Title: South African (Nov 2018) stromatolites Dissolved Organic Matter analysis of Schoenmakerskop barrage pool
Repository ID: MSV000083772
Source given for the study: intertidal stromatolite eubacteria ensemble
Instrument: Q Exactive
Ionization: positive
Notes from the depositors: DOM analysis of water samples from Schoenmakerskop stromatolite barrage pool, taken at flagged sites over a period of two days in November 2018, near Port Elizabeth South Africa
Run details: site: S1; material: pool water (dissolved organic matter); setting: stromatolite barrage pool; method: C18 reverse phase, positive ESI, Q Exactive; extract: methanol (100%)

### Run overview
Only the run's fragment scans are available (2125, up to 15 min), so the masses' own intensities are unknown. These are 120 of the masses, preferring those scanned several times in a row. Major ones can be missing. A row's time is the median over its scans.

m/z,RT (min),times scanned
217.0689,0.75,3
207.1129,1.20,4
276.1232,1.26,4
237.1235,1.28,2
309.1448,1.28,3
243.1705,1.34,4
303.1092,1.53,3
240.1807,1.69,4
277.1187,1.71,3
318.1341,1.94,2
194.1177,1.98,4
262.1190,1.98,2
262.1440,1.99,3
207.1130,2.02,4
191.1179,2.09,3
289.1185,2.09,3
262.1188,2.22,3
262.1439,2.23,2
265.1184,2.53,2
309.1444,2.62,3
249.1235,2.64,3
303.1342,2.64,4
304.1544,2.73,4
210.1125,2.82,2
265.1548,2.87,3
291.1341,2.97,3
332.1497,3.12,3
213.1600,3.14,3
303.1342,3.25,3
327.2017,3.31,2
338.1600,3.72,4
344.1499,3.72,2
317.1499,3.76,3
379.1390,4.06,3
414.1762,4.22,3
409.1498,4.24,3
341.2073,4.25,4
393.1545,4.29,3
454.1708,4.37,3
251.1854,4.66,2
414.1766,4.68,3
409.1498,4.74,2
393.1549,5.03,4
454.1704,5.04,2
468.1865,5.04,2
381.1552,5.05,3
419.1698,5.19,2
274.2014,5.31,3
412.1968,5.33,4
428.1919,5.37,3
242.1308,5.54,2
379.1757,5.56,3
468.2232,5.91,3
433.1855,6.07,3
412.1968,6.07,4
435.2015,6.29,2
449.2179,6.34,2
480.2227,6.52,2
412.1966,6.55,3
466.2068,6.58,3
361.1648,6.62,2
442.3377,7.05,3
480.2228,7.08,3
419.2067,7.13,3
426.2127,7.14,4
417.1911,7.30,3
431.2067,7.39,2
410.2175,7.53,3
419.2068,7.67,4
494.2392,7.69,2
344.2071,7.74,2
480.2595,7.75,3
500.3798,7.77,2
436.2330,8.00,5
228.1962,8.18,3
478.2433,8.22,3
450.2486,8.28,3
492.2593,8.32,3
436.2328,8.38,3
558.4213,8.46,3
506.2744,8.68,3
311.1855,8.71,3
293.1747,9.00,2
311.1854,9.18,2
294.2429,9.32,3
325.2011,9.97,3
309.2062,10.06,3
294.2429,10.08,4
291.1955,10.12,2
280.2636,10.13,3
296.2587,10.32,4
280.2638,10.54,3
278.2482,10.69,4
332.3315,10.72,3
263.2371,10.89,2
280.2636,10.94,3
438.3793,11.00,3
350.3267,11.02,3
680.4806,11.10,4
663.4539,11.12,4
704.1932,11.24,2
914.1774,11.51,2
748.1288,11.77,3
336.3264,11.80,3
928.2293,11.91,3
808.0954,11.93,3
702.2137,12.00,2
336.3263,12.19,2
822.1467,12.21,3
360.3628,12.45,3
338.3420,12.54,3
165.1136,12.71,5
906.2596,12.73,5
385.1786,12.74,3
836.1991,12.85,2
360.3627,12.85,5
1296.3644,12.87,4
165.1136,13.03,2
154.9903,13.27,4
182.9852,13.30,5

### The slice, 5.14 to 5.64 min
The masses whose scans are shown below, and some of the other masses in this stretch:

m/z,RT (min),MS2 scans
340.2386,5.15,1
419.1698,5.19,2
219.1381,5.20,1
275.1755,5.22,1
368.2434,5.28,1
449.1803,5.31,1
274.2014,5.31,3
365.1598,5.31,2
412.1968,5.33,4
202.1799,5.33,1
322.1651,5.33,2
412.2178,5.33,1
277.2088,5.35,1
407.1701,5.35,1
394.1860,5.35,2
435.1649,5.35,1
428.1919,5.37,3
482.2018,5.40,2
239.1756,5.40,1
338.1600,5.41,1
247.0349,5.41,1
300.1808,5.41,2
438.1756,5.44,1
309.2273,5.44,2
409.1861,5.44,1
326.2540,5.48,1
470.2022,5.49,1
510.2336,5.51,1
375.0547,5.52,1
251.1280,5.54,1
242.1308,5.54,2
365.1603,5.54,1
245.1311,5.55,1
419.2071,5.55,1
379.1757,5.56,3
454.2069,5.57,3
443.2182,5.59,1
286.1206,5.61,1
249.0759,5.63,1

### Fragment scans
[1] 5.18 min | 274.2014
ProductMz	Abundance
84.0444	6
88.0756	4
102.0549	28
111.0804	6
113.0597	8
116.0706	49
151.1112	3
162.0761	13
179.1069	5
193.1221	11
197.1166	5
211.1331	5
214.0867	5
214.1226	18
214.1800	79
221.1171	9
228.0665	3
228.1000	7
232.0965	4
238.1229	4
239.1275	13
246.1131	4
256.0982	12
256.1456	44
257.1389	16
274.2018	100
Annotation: Ion C14H28NO4+, likely [M+H]+ of C14H27NO4; structure open. A better scan would help confirm this. (p = 0.87).
Peaks: m/z 84.0444 C4H6NO+ | m/z 88.0756 C4H10NO+ | m/z 102.0549 C4H8NO2+ | m/z 111.0804 C7H11O+ | m/z 113.0597 C6H9O2+ | m/z 116.0706 C5H10NO2+ | m/z 162.0761 C6H12NO4+ | m/z 179.1069 C11H15O2+ | m/z 193.1221 C12H17O2+ | m/z 197.1166 C11H17O3+ | m/z 211.1331 C12H19O3+ | m/z 214.1800 C12H24NO2+ | m/z 274.2018 C14H28NO4+ (precursor)
Possible structures for C14H27NO4 [M+H]+ (probability): 17% CCCCCC(CC)NC(C(=O)O)C(C)OC(C)=O | 7% 3-[2-carboxyethyl(octyl)amino]propanoic acid, CCCCCCCCN(CCC(=O)O)CCC(=O)O | 5% CCCCCC(CC)NC(CCCC(=O)O)C(=O)O | 3% 3-[2-carboxyethyl(2-ethylhexyl)amino]propanoic acid, CCCCC(CC)CN(CCC(=O)O)CCC(=O)O | 68% something else

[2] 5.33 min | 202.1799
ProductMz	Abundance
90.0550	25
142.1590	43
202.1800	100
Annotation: Ion C11H24NO2+, likely [M+H]+ of C11H23NO2; structure open. (p = 0.97).
Peaks: m/z 90.0550 C3H8NO2+ | m/z 142.1590 C9H20N+ | m/z 202.1800 C11H24NO2+ (precursor)

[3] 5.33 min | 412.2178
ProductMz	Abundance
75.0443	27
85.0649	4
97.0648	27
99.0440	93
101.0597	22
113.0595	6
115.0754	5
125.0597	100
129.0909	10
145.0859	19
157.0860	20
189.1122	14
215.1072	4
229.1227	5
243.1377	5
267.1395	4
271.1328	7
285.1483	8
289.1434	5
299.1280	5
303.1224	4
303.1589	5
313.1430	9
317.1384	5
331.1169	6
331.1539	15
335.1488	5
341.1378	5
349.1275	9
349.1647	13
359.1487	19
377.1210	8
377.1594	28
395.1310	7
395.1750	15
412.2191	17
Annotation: Ranked ion formulas (unconfirmed): C17H34NO10+, score 0.57. If right, neutral C17H30O10, [M+NH4]+. Under C17H34NO10+: fragment formulas: 215.1072 C14H15O2+, 189.1122 C9H17O4+, 157.0860 C8H13O3+, 145.0859 C7H13O3+, 129.0909 C7H13O2+, 125.0597 C7H9O2+, 115.0754 C6H11O2+, 113.0595 C6H9O2+, 101.0597 C5H9O2+, 99.0440 C5H7O2+, 97.0648 C6H9O+, 85.0649 C5H9O+, 75.0443 C3H7O2+. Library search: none.

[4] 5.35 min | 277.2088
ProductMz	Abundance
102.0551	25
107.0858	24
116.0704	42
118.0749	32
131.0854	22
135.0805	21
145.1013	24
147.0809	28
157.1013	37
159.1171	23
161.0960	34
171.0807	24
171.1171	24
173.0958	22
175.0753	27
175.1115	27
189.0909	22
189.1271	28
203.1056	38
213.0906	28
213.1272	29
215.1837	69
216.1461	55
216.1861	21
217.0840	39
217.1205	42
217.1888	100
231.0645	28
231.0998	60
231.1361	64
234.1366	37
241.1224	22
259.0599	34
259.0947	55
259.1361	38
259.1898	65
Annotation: No formula scored well. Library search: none.

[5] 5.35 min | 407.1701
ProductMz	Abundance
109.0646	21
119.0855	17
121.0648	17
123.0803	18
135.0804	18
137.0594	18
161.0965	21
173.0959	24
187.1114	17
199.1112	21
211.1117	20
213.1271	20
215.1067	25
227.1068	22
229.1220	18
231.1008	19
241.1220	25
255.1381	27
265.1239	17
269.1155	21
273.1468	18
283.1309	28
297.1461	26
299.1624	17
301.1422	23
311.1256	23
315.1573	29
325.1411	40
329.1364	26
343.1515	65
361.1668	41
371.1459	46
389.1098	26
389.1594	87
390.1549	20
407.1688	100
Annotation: Ion formula C21H27O8+; adduct and structure open. A better scan would help confirm this.

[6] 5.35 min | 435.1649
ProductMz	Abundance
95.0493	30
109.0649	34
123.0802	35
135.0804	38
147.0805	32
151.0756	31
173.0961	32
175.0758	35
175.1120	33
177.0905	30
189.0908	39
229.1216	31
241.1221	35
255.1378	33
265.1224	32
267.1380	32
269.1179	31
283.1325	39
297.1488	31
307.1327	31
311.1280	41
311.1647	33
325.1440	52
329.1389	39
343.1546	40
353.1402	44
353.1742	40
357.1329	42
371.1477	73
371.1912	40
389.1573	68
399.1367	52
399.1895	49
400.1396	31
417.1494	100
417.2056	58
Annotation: Ion C22H27O9+, likely [M+H]+ of C22H26O9; structure open. (p = 0.87).
Peaks: m/z 95.0493 C6H7O+ | m/z 109.0649 C7H9O+ | m/z 123.0802 C8H11O+ | m/z 135.0804 C9H11O+ | m/z 147.0805 C10H11O+ | m/z 151.0756 C9H11O2+ | m/z 173.0961 C12H13O+ | m/z 175.0758 C11H11O2+ | m/z 175.1120 C12H15O+ | m/z 177.0905 C11H13O2+ | m/z 189.0908 C12H13O2+ | m/z 229.1216 C15H17O2+ | m/z 241.1221 C16H17O2+ | m/z 255.1378 C17H19O2+ | m/z 265.1224 C18H17O2+ | m/z 267.1380 C18H19O2+ | m/z 269.1179 C17H17O3+ | m/z 283.1325 C18H19O3+ | m/z 297.1488 C19H21O3+ | m/z 307.1327 C20H19O3+ | m/z 311.1280 C19H19O4+ | m/z 311.1647 C20H23O3+ | m/z 325.1440 C20H21O4+ | m/z 329.1389 C19H21O5+ | m/z 343.1546 C20H23O5+ | m/z 357.1329 C20H21O6+ | m/z 371.1477 C21H23O6+

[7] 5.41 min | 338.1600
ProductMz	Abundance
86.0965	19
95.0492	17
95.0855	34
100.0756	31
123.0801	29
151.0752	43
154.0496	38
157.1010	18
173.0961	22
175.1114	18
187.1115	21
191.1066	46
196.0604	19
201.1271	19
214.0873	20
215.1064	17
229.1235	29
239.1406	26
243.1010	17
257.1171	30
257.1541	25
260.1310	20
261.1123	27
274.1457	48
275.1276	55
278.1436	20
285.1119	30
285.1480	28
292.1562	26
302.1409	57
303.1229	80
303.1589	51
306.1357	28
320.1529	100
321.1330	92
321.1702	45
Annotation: Mass differences fit NH3 to 321.1330, H2O + NH3 to 303.1229. By mass alone: 157.1010 C12H13+, 154.0496 C7H8NO3+, 123.0801 C8H11O+, 100.0756 C5H10NO+, 95.0855 C7H11+, 95.0492 C6H7O+, 86.0965 C5H12N+. No formula scored well. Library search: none.

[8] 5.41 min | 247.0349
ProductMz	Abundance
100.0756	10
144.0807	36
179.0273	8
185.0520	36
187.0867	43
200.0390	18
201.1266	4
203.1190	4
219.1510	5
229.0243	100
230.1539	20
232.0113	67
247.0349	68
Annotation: Likely 6-(difluoromethoxy)-2-methylsulfinyl-1H-benzimidazole, CS(=O)c1nc2ccc(OC(F)F)cc2[nH]1 (C9H8F2N2O2S, [M+H]+). (p = 0.71).
Peaks: m/z 179.0273 C8H7N2OS+ | m/z 185.0520 C8H7F2N2O+ | m/z 200.0390 C8H6F2N2O2+• | m/z 229.0243 C9H7F2N2OS+ | m/z 232.0113 C8H6F2N2O2S+• | m/z 247.0349 C9H9F2N2O2S+ (precursor)
Possible structures for C9H8F2N2O2S [M+H]+ (probability): 71% 6-(difluoromethoxy)-2-methylsulfinyl-1H-benzimidazole, CS(=O)c1nc2ccc(OC(F)F)cc2[nH]1 | 29% something else

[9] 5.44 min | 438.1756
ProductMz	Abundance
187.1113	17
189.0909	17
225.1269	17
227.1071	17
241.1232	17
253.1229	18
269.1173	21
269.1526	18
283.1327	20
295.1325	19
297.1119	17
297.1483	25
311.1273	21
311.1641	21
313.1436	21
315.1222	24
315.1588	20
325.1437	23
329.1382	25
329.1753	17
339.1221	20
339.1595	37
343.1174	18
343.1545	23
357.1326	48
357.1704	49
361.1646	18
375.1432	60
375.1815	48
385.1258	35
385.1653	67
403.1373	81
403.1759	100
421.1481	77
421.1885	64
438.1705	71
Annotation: Mass differences fit NH3 to 421.1481, H2O + NH3 to 403.1373. No formula scored well. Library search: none.

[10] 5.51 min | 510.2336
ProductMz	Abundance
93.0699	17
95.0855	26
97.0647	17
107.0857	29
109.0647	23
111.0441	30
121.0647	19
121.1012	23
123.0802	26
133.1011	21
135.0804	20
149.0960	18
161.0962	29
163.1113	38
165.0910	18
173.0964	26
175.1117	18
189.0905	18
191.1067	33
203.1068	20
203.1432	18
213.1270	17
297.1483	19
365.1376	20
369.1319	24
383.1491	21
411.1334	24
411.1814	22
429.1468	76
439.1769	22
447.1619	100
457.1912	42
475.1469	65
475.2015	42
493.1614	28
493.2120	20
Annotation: By mass alone: 165.0910 C10H13O2+, 163.1113 C11H15O+, 149.0960 C10H13O+, 135.0804 C9H11O+, 133.1011 C10H13+, 123.0802 C8H11O+, 121.1012 C9H13+, 121.0647 C8H9O+, 111.0441 C6H7O2+, 109.0647 C7H9O+, 107.0857 C8H11+, 97.0647 C6H9O+, 95.0855 C7H11+, 93.0699 C7H9+. No formula scored well. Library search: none.

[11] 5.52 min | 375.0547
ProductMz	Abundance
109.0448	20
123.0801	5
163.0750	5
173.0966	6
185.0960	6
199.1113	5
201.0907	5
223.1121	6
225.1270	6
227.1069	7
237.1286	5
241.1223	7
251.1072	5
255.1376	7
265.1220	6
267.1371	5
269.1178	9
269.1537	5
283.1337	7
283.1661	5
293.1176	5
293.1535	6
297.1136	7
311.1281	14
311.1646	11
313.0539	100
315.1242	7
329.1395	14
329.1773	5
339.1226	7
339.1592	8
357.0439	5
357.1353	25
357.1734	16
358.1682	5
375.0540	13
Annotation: Best ion formula, uncertain: C18H13ClFN2O4+. (p = 0.54).
Peaks: m/z 109.0448 C7H6F+ | m/z 163.0750 C10H11O2+ | m/z 313.0539 C17H11ClFN2O+ | m/z 357.0439 C18H11ClFN2O3+ | m/z 375.0540 C18H13ClFN2O4+ (precursor)

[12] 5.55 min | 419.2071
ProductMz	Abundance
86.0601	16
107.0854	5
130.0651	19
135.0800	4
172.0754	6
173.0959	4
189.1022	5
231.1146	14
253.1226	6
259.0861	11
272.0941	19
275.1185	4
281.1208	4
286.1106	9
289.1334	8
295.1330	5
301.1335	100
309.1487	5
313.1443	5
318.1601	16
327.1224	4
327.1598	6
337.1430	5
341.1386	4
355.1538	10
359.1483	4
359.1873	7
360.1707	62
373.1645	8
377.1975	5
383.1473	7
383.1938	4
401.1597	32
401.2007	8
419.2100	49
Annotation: Likely metal adduct ion. (p = 0.51)

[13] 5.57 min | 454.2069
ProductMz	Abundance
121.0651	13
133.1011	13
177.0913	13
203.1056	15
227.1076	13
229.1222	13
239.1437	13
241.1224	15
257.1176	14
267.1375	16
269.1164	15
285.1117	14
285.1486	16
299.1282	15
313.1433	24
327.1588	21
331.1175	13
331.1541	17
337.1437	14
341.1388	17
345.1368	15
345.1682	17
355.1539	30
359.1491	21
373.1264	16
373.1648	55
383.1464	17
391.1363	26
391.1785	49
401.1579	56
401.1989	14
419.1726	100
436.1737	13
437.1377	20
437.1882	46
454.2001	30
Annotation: Ion C22H32NO9+, likely [M+NH4]+ of C22H28O9; structure open.

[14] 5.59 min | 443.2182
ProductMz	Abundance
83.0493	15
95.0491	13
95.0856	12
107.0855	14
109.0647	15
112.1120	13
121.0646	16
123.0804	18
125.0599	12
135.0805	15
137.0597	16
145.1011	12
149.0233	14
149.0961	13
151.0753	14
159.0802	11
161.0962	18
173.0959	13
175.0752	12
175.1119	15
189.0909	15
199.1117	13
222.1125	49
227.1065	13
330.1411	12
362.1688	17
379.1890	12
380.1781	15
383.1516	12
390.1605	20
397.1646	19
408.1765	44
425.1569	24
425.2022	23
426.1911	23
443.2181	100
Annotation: Possibly a dimer of the ion at 222.1125. Mass differences fit NH3 to 426.1911. By mass alone: 149.0961 C10H13O+, 145.1011 C11H13+, 137.0597 C8H9O2+, 135.0805 C9H11O+, 125.0599 C7H9O2+, 123.0804 C8H11O+, 121.0646 C8H9O+, 112.1120 C7H14N+, 109.0647 C7H9O+, 107.0855 C8H11+, 95.0856 C7H11+, 95.0491 C6H7O+, 83.0493 C5H7O+. No formula scored well. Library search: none.

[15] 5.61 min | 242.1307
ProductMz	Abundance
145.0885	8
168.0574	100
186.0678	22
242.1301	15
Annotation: C13H20ClNO, seen as [M+H]+; assigned to threo-Dihydrobupropion, CC(NC(C)(C)C)C(O)c1cccc(Cl)c1. (p = 0.91). Likely class: Benzene and substituted derivatives.
Peaks: m/z 168.0574 C9H11ClN+ | m/z 186.0678 C9H13ClNO+ | m/z 242.1301 C13H21ClNO+ (precursor)
Possible structures for C13H20ClNO [M+H]+ (probability): 91% threo-Dihydrobupropion, CC(NC(C)(C)C)C(O)c1cccc(Cl)c1 | 9% something else

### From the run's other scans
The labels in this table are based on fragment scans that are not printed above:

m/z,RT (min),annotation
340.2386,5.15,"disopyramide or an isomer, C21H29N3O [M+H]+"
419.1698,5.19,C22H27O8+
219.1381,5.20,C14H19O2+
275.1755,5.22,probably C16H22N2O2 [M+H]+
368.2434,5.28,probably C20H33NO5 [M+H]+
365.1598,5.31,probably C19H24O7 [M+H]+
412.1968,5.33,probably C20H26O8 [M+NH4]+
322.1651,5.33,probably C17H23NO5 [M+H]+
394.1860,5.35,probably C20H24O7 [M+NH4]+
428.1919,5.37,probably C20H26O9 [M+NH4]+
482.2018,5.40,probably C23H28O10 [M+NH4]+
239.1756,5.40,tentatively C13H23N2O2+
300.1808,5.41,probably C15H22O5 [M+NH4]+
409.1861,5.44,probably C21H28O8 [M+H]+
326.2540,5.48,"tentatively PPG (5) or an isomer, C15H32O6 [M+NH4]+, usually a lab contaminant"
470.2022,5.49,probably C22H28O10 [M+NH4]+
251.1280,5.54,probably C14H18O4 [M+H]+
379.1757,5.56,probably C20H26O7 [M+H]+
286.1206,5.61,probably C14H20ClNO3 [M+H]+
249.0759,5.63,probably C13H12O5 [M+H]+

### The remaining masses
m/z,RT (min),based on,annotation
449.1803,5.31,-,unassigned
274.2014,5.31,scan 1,probably C14H27NO4 [M+H]+
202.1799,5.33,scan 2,probably C11H23NO2 [M+H]+
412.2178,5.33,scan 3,unassigned
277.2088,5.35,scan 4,unassigned
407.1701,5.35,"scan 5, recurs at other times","probably C21H27O8+ (perhaps background, or a peak's tail)"
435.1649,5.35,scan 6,probably C22H26O9 [M+H]+
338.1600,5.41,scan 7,unassigned
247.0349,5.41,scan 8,"likely 6-(difluoromethoxy)-2-methylsulfinyl-1H-benzimidazole, C9H8F2N2O2S [M+H]+"
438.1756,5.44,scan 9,unassigned
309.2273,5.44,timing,"probably [M+H]+ of the molecule that gives 326.2540 (tentatively PPG (5) or an isomer), usually a lab contaminant"
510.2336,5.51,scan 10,unassigned
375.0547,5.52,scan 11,tentatively C18H13ClFN2O4+
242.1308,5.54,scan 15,"threo-Dihydrobupropion, C13H20ClNO [M+H]+"
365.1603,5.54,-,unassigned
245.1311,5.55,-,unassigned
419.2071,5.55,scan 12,probably a metal adduct ion
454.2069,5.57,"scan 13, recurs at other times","probably C22H28O9 [M+NH4]+ (perhaps background, or a peak's tail)"
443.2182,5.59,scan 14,unassigned

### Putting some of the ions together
- At 5.48 min, 2 masses probably come from one molecule, tentatively PPG (5) or an isomer (C15H32O6), usually a lab contaminant: 326.2540 [M+NH4]+ and 309.2273 [M+H]+.